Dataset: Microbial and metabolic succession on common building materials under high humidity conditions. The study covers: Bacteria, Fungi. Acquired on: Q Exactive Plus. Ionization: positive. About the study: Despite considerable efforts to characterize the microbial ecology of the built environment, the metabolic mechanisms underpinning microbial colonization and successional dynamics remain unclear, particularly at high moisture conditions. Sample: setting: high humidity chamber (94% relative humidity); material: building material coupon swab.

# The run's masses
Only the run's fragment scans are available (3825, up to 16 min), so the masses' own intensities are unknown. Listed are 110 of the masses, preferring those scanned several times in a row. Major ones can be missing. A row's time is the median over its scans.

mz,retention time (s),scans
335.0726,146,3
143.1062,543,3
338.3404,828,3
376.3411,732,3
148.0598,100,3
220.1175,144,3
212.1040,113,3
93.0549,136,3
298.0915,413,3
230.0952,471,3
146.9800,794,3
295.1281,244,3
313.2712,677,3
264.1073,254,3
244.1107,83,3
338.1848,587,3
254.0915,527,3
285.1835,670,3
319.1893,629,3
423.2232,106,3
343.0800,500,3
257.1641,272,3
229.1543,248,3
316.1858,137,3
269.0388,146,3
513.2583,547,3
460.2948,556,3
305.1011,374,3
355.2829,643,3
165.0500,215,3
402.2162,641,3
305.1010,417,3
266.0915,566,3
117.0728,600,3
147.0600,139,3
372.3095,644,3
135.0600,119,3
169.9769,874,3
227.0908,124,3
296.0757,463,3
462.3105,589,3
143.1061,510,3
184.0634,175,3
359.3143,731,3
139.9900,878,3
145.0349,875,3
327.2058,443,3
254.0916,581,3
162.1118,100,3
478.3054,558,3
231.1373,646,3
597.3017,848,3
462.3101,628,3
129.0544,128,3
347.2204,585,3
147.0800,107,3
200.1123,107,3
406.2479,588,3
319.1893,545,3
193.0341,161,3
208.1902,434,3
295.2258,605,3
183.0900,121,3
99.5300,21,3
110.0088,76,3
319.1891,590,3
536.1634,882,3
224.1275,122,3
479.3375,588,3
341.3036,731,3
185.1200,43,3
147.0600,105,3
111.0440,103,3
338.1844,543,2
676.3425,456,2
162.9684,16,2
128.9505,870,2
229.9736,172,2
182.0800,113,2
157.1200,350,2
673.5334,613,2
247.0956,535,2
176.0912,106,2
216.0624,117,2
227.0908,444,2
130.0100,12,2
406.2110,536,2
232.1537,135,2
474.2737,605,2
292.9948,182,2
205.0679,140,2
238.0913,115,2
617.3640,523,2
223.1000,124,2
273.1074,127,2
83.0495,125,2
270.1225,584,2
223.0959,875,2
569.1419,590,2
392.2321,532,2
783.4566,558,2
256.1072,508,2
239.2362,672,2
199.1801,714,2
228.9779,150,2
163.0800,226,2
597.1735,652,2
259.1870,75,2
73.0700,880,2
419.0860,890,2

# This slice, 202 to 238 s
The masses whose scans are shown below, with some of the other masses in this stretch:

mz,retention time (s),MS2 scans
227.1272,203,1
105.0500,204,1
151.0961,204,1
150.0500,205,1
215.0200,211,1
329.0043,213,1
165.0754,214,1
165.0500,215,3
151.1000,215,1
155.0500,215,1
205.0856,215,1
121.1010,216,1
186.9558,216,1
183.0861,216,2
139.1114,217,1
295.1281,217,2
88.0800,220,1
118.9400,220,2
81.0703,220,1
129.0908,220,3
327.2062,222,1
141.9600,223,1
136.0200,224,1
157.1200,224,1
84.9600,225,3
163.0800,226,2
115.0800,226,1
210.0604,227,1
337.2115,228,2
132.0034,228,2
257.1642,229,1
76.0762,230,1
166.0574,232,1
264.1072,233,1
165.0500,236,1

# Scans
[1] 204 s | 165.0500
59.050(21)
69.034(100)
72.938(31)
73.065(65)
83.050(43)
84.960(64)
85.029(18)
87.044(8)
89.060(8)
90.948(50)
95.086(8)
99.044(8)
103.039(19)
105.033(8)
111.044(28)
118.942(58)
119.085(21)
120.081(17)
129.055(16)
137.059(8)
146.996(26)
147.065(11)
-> By mass alone: 99.044 C5H7O2+, 87.044 C4H7O2+.

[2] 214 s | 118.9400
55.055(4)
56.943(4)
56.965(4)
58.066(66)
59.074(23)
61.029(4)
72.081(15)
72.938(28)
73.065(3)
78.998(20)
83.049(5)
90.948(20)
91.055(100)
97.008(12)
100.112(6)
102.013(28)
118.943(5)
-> Unassigned.

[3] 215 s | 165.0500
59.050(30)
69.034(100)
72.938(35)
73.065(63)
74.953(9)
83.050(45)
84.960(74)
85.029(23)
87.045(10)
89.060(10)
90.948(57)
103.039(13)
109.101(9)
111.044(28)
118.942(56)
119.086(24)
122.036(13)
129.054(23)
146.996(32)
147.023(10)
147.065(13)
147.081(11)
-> By mass alone: 87.045 C4H7O2+.

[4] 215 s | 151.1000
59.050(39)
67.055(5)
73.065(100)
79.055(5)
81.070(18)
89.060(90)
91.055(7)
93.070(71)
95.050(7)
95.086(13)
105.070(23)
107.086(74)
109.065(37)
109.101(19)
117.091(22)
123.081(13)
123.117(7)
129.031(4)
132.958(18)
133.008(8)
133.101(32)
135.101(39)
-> By mass alone: 123.081 C8H11O+, 109.101 C8H13+, 109.065 C7H9O+, 107.086 C8H11+, 105.070 C8H9+, 95.086 C7H11+, 95.050 C6H7O+, 93.070 C7H9+, 91.055 C7H7+, 81.070 C6H9+.

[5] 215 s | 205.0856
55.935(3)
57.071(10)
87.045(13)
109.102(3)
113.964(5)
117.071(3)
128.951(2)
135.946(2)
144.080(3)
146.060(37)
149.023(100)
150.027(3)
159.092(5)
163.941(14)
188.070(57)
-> Ion formula C12H13O3+; adduct and structure open. A better scan would help confirm this. Estimated probability 0.96.
Assigned peaks: 149.023: C8H5O3+ (C4H8 lost); 87.045: C4H7O2+; 57.071: C4H9+

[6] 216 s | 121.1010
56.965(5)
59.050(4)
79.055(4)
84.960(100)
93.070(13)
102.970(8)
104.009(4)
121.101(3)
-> Ion formula probably C9H13+. Much of the strong signal is not assigned to this ion.

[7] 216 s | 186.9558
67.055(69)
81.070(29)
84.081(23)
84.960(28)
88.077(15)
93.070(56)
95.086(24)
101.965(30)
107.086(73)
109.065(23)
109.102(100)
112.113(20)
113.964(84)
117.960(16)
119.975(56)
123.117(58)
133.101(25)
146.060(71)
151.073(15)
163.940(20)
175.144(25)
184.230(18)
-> Reads as inorganic or metal-containing ion. A better scan would help confirm this. Estimated probability 0.78.

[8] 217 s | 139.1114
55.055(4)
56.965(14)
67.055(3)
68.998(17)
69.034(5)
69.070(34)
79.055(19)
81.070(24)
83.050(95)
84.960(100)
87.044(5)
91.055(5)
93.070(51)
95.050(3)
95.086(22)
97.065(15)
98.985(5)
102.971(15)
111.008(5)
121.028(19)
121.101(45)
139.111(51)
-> Ion formula C9H15O+; adduct and structure open. Estimated probability 1.00.
Structure candidates for C9H14O [M+H]+, most likely first: Trans,cis-2,6-Nonadienal, CCC=CCCC=CC=O (14%); 7-methyloct-6-en-1-yn-3-ol, C#CC(O)CCC=C(C)C (5%); CC(C)C1C=CC(=O)CC1 (5%); not listed (76%)
Assigned peaks: 139.111: precursor; 121.101: C9H13+ (H2O lost); 97.065: C6H9O+ (C3H6 lost); 95.086: C7H11+ (C2H4O lost); 93.070: C7H9+ (C2H6O lost); 91.055: C7H7+; 83.050: C5H7O+ (C4H8 lost); 81.070: C6H9+ (C3H6O lost); 79.055: C6H7+ (C3H8O lost); 69.070: C5H9+ (C4H6O lost); 69.034: C4H5O+ (C5H10 lost)

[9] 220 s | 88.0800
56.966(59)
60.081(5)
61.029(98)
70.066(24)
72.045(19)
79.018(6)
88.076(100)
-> No confident match or formula.

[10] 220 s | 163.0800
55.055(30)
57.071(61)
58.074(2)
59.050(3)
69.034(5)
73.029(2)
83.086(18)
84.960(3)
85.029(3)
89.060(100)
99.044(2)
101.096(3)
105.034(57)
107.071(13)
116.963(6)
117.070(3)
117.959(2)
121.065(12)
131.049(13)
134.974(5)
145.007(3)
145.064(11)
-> By mass alone: 89.060 C4H9O2+, 83.086 C6H11+, 57.071 C4H9+.

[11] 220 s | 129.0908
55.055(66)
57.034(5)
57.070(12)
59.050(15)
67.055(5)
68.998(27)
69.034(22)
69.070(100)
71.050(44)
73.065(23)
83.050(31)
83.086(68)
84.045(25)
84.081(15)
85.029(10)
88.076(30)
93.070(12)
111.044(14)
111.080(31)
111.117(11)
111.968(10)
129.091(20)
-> Mass differences fit H2O to 111.080, CH2O2 to 83.086, C2H6O to 83.050, C2H4O2 to 69.070. By mass alone: 111.080 C7H11O+, 88.076 C4H10NO+, 85.029 C4H5O2+, 84.081 C5H10N+, 84.045 C4H6NO+, 83.086 C6H11+, 83.050 C5H7O+, 73.065 C4H9O+, 71.050 C4H7O+, 69.070 C5H9+, 69.034 C4H5O+, 67.055 C5H7+, 59.050 C3H7O+, 57.070 C4H9+, 57.034 C3H5O+.

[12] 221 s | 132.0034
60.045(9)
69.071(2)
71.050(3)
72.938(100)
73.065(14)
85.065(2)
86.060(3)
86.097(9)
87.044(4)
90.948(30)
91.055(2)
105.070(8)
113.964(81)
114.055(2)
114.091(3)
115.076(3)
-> Unassigned.

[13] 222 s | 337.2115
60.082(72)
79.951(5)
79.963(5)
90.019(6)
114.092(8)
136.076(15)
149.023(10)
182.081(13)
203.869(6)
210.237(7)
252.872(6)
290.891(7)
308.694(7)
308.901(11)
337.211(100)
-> Ion formula probably C18H29N2O4+. Estimated probability 0.70.
Assigned peaks: 337.211: precursor; 182.081: C9H12NO3+; 149.023: C8H5O3+; 136.076: C8H10NO+; 114.092: C6H12NO+; 90.019: C2H4NO3+; 60.082: C3H10N+

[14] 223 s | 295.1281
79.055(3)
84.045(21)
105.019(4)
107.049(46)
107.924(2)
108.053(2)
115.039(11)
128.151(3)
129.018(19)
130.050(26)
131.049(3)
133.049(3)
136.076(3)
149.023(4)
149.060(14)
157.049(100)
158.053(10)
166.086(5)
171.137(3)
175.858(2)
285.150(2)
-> C14H19N2O5+; most likely C14H18N2O5 as [M+H]+. No structure assigned. Estimated probability 0.95.
Structure candidates for C14H18N2O5 [M+H]+, most likely first: NC(CCC(=O)NC(CC(=O)O)c1ccccc1)C(=O)O (29%); Glutamylphenylalanine, NC(CCC(=O)NC(Cc1ccccc1)C(=O)O)C(=O)O (6%); not listed (65%)
Assigned peaks: 166.086: C9H12NO2+; 157.049: C7H9O4+; 149.060: C9H9O2+; 149.023: C8H5O3+; 130.050: C5H8NO3+; 129.018: C5H5O4+; 115.039: C5H7O3+; 107.049: C7H7O+; 84.045: C4H6NO+

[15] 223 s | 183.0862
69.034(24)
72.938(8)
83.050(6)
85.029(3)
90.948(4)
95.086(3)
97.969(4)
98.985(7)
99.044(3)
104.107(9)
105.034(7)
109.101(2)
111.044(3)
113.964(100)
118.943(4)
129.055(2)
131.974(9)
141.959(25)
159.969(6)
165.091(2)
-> Ion formula C6H15O6+; adduct and structure open. Much of the strong signal is not assigned to this ion.

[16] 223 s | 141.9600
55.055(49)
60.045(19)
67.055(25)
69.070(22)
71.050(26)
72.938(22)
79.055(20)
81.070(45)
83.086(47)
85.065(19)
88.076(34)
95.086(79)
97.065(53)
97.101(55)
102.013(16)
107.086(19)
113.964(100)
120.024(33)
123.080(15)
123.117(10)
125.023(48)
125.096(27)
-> No annotation.

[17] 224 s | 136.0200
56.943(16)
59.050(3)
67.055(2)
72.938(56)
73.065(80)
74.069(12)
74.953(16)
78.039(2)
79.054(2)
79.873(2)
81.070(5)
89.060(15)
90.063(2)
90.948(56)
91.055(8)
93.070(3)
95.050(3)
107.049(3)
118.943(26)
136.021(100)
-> No annotation.

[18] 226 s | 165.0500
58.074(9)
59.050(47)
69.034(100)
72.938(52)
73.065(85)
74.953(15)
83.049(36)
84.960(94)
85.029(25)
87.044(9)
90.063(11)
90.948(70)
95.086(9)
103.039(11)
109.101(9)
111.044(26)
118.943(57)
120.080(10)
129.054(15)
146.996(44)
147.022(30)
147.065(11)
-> By mass alone: 129.054 C6H9O3+, 87.044 C4H7O2+.

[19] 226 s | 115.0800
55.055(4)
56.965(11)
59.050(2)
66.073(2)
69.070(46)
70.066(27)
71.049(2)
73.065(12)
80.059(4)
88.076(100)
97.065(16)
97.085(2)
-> Unassigned.

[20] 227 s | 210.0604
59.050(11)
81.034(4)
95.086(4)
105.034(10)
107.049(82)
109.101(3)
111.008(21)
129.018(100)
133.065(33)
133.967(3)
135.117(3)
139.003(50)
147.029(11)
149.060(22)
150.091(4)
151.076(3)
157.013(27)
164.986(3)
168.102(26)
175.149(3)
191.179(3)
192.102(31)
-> Likely Citric acid, O=C(O)CC(O)(CC(=O)O)C(=O)O (C6H8O7, [M+NH4]+). Estimated probability 0.72. Likely class: Carboxylic acids and derivatives.
Structure candidates for C6H8O7 [M+NH4]+, most likely first: Citric acid, O=C(O)CC(O)(CC(=O)O)C(=O)O (72%); 2-(dioxiran-3-ylmethyl)-2-hydroxybutanedioic acid, O=C(O)CC(O)(CC1OO1)C(=O)O (6%); 2-[(3R)-3,5,5-trihydroxy-2-oxooxolan-3-yl]acetic acid, O=C(O)CC1(O)CC(O)(O)OC1=O (3%); not listed (19%)
Assigned peaks: 157.013: C6H5O5+ (2 H2O + NH3 lost); 147.029: C5H7O5+ (CH5NO2 lost); 129.018: C5H5O4+; 111.008: C5H3O3+; 81.034: C5H5O+; 59.050: C3H7O+

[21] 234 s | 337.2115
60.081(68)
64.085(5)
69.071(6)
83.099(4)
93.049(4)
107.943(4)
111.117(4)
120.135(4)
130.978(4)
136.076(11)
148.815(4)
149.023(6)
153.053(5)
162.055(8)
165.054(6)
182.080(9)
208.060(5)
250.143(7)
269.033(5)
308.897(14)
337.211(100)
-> Ion formula C18H29N2O4+; adduct and structure open. Estimated probability 0.99.
Assigned peaks: 337.211: precursor; 250.143: C14H20NO3+ (C4H9NO lost); 208.060: C10H10NO4+; 182.080: C9H12NO3+; 165.054: C9H9O3+; 162.055: C9H8NO2+; 149.023: C8H5O3+; 136.076: C8H10NO+; 111.117: C8H15+; 69.071: C5H9+; 60.081: C3H10N+

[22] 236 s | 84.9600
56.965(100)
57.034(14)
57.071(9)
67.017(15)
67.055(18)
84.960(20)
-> Mass differences fit CO to 56.965.

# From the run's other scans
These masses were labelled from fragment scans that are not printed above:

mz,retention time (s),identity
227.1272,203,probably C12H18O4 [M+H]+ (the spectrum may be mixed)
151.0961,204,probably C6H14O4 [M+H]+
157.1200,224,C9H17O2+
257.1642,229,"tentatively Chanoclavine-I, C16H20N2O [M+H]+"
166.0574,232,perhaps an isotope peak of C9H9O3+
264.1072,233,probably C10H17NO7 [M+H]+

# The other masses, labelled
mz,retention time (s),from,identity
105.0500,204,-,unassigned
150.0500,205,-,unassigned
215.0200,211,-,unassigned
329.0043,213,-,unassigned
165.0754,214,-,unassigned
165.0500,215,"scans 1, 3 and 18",unassigned
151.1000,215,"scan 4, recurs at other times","unassigned (perhaps background, or a peak's tail)"
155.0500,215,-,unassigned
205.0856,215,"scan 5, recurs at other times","probably C12H13O3+ (perhaps background, or a peak's tail)"
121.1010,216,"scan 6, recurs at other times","tentatively C9H13+ (the spectrum may be mixed) (perhaps background, or a peak's tail)"
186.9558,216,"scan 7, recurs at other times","probably an inorganic or metal-containing ion (perhaps background, or a peak's tail)"
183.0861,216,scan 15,probably C6H15O6+ (the spectrum may be mixed)
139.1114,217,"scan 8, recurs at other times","C9H15O+ (perhaps background, or a peak's tail)"
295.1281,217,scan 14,probably C14H18N2O5 [M+H]+
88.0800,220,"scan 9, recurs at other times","unassigned (perhaps background, or a peak's tail)"
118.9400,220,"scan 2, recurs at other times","unassigned (perhaps background, or a peak's tail)"
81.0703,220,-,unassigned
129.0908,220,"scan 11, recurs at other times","unassigned (perhaps background, or a peak's tail)"
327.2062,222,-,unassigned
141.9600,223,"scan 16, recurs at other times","unassigned (perhaps background, or a peak's tail)"
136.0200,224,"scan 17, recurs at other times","unassigned (perhaps background, or a peak's tail)"
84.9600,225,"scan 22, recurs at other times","unassigned (perhaps background, or a peak's tail)"
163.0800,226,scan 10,unassigned
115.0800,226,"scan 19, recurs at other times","unassigned (perhaps background, or a peak's tail)"
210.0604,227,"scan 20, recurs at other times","likely Citric acid, C6H8O7 [M+NH4]+ (perhaps background, or a peak's tail)"
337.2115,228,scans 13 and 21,tentatively C18H29N2O4+
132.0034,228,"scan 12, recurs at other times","unassigned (perhaps background, or a peak's tail)"
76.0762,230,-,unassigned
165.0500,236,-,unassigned